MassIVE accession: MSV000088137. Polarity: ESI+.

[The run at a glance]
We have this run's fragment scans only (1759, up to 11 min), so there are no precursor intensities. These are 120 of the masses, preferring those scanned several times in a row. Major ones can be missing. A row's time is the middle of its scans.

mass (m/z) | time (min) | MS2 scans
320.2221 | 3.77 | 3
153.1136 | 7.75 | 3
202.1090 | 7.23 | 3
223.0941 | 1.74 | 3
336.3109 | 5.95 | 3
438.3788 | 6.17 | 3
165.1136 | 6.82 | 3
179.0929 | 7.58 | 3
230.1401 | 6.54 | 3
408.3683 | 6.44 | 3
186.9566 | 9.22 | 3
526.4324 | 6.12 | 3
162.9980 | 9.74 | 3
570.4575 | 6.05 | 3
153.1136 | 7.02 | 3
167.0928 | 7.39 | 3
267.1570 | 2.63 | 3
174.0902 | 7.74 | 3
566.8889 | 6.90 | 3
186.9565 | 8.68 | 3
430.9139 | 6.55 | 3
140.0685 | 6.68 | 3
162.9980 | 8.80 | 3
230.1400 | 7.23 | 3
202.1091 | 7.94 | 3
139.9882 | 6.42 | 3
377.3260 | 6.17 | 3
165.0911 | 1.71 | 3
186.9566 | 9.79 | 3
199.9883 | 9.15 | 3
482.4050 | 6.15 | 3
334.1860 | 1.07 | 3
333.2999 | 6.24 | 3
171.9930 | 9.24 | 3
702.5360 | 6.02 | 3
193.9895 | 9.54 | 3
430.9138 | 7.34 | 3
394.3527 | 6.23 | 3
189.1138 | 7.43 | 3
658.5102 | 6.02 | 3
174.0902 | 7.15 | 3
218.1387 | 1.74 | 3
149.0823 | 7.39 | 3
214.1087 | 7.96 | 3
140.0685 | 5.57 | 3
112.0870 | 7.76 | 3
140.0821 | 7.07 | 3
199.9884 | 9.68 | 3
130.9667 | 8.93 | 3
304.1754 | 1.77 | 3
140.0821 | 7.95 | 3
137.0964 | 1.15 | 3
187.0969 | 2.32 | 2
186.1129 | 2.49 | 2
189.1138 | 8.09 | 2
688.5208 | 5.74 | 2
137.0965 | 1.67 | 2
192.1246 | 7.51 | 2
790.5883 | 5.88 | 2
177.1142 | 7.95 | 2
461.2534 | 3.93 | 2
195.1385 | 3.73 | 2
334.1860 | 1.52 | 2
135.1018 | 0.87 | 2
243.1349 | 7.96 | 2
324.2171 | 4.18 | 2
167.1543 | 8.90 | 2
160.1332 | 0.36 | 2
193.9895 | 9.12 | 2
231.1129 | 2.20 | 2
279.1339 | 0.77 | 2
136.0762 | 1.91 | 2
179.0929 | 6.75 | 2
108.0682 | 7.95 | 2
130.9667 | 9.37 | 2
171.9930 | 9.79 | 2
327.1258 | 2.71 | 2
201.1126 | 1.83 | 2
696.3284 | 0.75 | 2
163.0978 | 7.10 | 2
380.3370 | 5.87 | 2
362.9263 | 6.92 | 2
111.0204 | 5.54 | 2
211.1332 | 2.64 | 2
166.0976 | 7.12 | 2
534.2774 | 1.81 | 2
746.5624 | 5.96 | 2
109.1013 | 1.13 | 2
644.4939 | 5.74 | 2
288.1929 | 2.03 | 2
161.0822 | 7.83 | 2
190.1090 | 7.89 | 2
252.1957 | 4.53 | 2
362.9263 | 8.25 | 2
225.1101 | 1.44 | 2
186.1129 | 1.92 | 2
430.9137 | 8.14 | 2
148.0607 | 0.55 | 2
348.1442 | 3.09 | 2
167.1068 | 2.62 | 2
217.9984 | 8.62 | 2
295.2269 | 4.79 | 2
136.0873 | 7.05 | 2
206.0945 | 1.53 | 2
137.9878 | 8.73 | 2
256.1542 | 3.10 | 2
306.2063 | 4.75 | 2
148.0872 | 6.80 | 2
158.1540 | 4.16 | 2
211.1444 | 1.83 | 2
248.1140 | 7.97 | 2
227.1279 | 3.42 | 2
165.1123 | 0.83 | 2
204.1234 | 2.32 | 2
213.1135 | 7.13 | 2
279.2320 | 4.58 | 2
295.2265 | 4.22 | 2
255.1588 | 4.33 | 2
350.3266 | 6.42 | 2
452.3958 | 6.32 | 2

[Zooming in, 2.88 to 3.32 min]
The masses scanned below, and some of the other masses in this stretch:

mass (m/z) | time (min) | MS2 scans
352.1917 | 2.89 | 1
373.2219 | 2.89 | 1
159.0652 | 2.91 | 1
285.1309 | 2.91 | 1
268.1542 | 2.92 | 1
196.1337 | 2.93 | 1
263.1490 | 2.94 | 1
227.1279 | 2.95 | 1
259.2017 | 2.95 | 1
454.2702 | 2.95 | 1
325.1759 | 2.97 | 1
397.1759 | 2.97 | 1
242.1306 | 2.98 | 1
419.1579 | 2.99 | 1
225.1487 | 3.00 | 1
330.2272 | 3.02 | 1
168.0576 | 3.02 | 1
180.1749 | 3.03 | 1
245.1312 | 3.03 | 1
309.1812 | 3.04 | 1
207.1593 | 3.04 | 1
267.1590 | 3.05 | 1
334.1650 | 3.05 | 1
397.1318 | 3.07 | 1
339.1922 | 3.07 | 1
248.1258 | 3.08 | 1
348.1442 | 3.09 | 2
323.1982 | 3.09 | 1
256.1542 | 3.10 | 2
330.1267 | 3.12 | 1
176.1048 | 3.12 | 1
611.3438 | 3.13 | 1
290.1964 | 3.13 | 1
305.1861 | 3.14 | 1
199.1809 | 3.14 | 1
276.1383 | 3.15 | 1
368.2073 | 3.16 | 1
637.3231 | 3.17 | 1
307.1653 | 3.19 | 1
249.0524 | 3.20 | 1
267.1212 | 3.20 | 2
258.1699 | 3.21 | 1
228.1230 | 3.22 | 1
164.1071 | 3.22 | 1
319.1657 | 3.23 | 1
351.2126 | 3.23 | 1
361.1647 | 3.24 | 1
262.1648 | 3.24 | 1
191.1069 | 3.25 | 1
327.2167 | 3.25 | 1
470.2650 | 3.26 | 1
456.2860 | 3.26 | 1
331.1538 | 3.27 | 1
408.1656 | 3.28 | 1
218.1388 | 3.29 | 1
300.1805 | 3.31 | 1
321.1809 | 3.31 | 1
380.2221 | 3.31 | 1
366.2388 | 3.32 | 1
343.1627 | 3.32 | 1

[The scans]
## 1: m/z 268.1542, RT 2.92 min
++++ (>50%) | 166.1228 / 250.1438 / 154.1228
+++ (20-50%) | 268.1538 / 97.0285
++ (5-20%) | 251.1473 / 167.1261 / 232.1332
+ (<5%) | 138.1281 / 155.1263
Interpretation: The ion is C14H22NO4+.

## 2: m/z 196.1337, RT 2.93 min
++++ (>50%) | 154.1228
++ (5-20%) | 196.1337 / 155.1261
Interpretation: Best ion formula, uncertain: C11H18NO2+.

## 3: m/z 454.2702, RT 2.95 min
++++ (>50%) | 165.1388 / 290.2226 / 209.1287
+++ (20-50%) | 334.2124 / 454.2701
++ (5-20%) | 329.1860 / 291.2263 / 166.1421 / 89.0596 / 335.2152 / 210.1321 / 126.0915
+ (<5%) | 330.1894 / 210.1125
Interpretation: Best ion formula, uncertain: C26H36N3O4+.

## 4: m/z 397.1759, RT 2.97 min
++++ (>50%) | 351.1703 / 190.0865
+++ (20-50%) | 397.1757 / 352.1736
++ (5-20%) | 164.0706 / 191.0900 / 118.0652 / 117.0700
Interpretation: Tentative: Benazeprilat (C22H24N2O5, [M+H]+), O=C(O)CN1C(=O)C(NC(CCc2ccccc2)C(=O)O)CCc2ccccc21, or a close isomer. Compound class: Carboxylic acids and derivatives.

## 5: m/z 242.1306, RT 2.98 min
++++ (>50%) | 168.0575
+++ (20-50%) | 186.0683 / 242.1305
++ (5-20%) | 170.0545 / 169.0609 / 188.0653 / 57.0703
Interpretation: [M+H]+ of C13H20ClNO: threo-Dihydrobupropion, CC(NC(C)(C)C)C(O)c1cccc(Cl)c1. Likely class: Benzene and substituted derivatives.
Ranked candidates for C13H20ClNO [M+H]+: threo-Dihydrobupropion, CC(NC(C)(C)C)C(O)c1cccc(Cl)c1, p=0.96; none of these, p=0.04

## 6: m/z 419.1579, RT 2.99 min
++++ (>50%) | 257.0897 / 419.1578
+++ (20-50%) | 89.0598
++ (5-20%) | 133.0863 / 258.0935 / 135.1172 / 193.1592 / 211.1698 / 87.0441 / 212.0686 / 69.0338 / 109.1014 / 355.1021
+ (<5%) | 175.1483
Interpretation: Elutes with scan 4, and the two masses fit one molecule, C22H24N2O5, as [M+H]+ there and [M+Na]+ here. Likely Benazeprilat, O=C(O)CN1C(=O)C(NC(CCc2ccccc2)C(=O)O)CCc2ccccc21 or a close isomer (C22H24N2O5, [M+Na]+).

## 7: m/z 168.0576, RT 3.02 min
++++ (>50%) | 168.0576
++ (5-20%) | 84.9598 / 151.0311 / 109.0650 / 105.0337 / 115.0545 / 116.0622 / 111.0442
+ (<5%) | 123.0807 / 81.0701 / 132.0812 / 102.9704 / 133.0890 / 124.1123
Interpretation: The ion is C9H11ClN+. May be an in-source fragment.

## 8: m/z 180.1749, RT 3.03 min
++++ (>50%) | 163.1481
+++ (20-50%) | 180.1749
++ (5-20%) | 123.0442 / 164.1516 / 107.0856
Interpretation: The ion is C12H22N+. Likely class: Organonitrogen compounds.

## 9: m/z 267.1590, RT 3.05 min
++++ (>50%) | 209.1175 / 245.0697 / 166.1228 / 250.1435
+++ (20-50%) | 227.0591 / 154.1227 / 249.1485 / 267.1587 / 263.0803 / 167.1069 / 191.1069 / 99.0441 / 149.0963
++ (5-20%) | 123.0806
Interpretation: The ion is C15H23O4+.

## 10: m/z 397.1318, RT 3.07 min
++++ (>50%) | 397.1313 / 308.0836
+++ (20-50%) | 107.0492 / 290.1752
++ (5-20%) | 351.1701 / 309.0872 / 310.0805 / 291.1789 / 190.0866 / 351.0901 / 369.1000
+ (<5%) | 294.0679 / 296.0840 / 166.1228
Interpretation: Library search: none. Formula: undetermined. Losses from the precursor: C2H6O to 351.0901. Fragments with one fitting formula: 107.0492 C7H7O+.

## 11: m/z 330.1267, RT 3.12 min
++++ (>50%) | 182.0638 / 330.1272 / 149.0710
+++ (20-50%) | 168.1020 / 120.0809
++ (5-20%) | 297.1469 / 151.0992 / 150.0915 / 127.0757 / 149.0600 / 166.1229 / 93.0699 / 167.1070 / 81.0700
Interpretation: C17H19N3O2S, [M+H]+: Ufiprazole or an isomer (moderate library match). COc1ccc2nc(SCc3ncc(C)c(OC)c3C)[nH]c2c1. Belongs to Organoheterocyclic compounds / Benzimidazoles.

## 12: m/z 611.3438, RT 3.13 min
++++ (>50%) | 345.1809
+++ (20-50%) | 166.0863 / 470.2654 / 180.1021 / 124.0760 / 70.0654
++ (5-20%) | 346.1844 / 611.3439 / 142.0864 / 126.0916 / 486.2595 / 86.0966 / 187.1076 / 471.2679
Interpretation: Likely formula C33H46N4O7 ([M+H]+, ion C33H47N4O7+). Likely class: Tetrapyrroles and derivatives. This scan alone may not settle the call.

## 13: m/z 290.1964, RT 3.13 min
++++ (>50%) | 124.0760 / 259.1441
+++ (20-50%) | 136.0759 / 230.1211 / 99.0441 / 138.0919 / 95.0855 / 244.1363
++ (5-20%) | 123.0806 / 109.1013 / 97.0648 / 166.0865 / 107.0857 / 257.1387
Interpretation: Fragment formulas: 123.0806 C8H11O+, 109.1013 C8H13+, 107.0857 C8H11+, 99.0441 C5H7O2+, 97.0648 C6H9O+, 95.0855 C7H11+. Best ion formula, uncertain: C14H28NO5+.

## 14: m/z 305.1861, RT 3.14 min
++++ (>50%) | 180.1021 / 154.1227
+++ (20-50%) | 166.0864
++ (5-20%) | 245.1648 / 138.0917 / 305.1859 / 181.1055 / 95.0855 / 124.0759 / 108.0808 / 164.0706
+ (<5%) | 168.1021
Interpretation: The ion is C17H25N2O3+. This scan alone may not settle the call.

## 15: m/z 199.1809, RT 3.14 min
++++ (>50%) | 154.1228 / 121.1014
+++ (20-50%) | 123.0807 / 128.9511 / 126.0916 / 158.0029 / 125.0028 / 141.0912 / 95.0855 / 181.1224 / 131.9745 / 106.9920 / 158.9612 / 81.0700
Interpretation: Best ion formula, uncertain: C11H23N2O+. The call may need more than this one scan.

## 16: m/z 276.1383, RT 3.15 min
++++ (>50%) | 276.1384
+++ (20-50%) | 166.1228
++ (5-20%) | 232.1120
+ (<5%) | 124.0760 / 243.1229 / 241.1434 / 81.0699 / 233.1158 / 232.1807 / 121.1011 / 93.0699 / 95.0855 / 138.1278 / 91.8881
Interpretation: Fragments: 232.1120 C17H14N+, 124.0760 C7H10NO+. Best ion formula, uncertain: C19H18NO+.

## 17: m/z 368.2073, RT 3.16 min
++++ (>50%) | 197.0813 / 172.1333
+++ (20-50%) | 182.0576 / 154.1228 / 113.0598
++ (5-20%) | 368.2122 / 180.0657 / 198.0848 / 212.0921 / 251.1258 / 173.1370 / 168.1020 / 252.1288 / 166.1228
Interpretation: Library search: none. Candidate ion formulas, none certain: C19H30NO6+ 0.50. Fragments with one fitting formula: 172.1333 C9H18NO2+, 166.1228 C10H16NO+, 154.1228 C9H16NO+, 113.0598 C6H9O2+.

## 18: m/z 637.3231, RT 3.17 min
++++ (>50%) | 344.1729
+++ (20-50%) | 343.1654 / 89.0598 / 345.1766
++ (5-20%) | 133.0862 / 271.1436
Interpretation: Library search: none. Formula: undetermined. Fragments with one fitting formula: 133.0862 C6H13O3+, 89.0598 C4H9O2+. Possible markers: 89.0598 (polyethylene glycol unit).

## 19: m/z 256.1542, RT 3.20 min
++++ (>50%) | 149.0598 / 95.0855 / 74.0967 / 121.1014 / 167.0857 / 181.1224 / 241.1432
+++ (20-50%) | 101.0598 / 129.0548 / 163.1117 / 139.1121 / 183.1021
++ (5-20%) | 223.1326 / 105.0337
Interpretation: Best ion formula, uncertain: C13H22NO4+. Likely class: Benzene and substituted derivatives.

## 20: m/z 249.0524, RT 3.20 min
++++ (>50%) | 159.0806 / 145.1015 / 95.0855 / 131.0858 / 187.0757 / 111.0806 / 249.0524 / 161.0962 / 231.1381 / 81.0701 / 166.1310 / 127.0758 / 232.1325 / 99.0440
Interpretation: Peaks explained: 159.0806 C11H11O+, 131.0858 C10H11+, 111.0806 C7H11O+, 95.0855 C7H11+. Best ion formula, uncertain: C11H14KO4+.

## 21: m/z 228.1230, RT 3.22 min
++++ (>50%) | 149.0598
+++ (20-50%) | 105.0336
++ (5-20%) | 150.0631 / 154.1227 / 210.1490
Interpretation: Assigned ions: 154.1227 C9H16NO+, 149.0598 C9H9O2+, 105.0336 C7H5O+. [M+NH4]+ of C11H14O4, probably 2-(2-Hydroxyethoxy)ethyl benzoate, O=C(OCCOCCO)c1ccccc1. Likely class: Benzene and substituted derivatives.
Ranked candidates for C11H14O4 [M+NH4]+: 2-(2-Hydroxyethoxy)ethyl benzoate, O=C(OCCOCCO)c1ccccc1, p=0.81; none of these, p=0.19

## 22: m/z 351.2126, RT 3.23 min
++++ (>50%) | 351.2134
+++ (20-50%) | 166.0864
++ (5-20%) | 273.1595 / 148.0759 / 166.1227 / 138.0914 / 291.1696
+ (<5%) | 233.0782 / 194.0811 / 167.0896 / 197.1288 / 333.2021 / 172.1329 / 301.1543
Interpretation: Best ion formula, uncertain: C18H32NaO5+. This scan alone may not settle the call.

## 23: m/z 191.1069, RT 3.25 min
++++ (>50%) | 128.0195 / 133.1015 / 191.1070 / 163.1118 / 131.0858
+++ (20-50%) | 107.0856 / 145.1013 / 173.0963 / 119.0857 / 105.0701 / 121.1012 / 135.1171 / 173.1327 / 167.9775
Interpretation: The ion is C12H15O2+.

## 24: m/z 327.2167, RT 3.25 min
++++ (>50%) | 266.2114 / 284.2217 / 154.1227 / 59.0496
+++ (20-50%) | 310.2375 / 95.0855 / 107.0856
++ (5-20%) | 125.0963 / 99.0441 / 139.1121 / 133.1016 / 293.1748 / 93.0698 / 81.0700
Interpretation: Best ion formula, uncertain: C18H31O5+.

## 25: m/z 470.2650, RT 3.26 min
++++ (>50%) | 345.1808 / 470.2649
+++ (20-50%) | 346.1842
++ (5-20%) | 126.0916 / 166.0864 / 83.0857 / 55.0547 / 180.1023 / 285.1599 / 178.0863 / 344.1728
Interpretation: Best ion formula, uncertain: C26H36N3O5+. May be an in-source fragment.

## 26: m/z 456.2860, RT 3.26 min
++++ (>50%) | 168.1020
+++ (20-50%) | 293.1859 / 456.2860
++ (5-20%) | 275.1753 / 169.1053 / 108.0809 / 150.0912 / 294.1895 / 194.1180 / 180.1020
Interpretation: Best ion formula, uncertain: C26H38N3O4+.

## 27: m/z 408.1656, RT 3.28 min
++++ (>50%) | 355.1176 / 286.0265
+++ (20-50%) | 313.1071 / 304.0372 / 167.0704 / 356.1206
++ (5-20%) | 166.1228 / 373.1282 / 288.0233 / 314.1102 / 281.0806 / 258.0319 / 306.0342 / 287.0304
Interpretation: Likely formula C20H22O8 ([M+NH4]+, ion C20H26NO8+).
Ranked candidates for C20H22O8 [M+NH4]+: COc1cc(CCC(=O)O)cc(-c2cc(CCC(=O)O)cc(OC)c2O)c1O, p=0.34; COc1ccc(-c2c(C(=O)O)cc(OC)c(OC)c2OC)c(CCC(=O)O)c1, p=0.05; none of these, p=0.61

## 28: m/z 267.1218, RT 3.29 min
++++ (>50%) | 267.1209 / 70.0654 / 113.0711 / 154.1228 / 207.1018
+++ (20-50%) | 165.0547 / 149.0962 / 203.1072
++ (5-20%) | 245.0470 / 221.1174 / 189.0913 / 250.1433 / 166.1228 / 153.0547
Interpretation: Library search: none. Formula: undetermined. Losses from the precursor: CH2O2 to 221.1174, C2H4O2 to 207.1018. Fragments with one fitting formula: 153.0547 C8H9O3+, 149.0962 C10H13O+, 113.0711 C5H9N2O+, 70.0654 C4H8N+. Possible markers: 70.0654 (proline immonium).

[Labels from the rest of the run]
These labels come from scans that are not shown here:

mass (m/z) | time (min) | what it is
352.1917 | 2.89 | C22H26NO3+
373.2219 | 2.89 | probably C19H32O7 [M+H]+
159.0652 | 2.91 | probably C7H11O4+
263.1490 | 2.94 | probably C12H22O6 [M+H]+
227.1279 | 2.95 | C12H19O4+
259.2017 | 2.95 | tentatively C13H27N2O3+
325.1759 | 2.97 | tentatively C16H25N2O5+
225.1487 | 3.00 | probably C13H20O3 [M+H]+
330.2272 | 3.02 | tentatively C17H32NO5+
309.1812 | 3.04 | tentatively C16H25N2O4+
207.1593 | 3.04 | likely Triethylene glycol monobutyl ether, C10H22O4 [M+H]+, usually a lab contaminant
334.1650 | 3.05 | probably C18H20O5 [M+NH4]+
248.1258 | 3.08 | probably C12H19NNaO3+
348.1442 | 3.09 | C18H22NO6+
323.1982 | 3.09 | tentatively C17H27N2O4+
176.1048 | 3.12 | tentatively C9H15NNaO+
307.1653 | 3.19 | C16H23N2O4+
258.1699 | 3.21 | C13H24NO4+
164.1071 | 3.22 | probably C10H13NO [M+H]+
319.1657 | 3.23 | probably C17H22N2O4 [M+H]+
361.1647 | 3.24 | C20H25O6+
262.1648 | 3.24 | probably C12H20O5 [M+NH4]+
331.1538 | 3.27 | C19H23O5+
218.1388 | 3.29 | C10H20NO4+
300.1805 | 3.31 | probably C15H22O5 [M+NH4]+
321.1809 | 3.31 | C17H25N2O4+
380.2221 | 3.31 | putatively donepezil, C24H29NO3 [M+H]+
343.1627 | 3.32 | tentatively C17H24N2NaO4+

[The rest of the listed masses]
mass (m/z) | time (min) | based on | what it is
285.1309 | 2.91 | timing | probably [M+Na]+ of the molecule that gives 263.1490 (C12H22O6)
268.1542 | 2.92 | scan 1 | C14H22NO4+
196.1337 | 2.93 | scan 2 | tentatively C11H18NO2+
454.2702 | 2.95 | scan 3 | tentatively C26H36N3O4+
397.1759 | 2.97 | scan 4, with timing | probably [M+H]+ of the molecule that gives 419.1579 (likely Benazeprilat or an isomer)
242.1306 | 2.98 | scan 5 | threo-Dihydrobupropion, C13H20ClNO [M+H]+
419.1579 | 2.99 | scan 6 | likely Benazeprilat or an isomer, C22H24N2O5 [M+Na]+
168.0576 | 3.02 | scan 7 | probably C9H11ClN+
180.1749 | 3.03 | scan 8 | C12H22N+
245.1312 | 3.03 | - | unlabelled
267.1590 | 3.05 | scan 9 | probably C15H23O4+
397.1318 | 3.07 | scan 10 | unlabelled
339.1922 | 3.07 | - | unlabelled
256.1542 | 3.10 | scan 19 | tentatively C13H22NO4+
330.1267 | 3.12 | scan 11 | tentatively Ufiprazole or an isomer, C17H19N3O2S [M+H]+
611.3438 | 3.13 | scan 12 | probably C33H46N4O7 [M+H]+
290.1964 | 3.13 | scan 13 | tentatively C14H28NO5+
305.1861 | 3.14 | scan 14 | probably C17H25N2O3+
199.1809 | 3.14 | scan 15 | tentatively C11H23N2O+
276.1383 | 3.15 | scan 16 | tentatively C19H18NO+
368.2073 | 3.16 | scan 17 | unlabelled
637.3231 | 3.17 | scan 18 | unlabelled
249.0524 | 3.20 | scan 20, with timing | probably [M+K]+ of the molecule that gives 228.1230 (likely 2-(2-Hydroxyethoxy)ethyl benzoate), usually a lab contaminant
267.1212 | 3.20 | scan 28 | unlabelled
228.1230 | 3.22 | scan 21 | likely 2-(2-Hydroxyethoxy)ethyl benzoate, C11H14O4 [M+NH4]+, usually a lab contaminant
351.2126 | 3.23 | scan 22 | tentatively C18H32NaO5+
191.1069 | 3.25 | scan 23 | C12H15O2+
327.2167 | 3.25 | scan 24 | tentatively C18H31O5+
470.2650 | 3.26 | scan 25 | tentatively C26H36N3O5+
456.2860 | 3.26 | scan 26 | tentatively C26H38N3O4+
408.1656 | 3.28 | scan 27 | probably C20H22O8 [M+NH4]+
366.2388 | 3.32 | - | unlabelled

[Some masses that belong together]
- At 2.94 min, 2 masses probably come from one molecule, C12H22O6: 263.1490 [M+H]+ and 285.1309 [M+Na]+.
- At 2.99 min, 2 masses probably come from one molecule, likely Benazeprilat or an isomer (C22H24N2O5): 419.1579 [M+Na]+ and 397.1759 [M+H]+.
- At 3.22 min, 2 masses probably come from one molecule, likely 2-(2-Hydroxyethoxy)ethyl benzoate (C11H14O4), usually a lab contaminant: 228.1230 [M+NH4]+ and 249.0524 [M+K]+.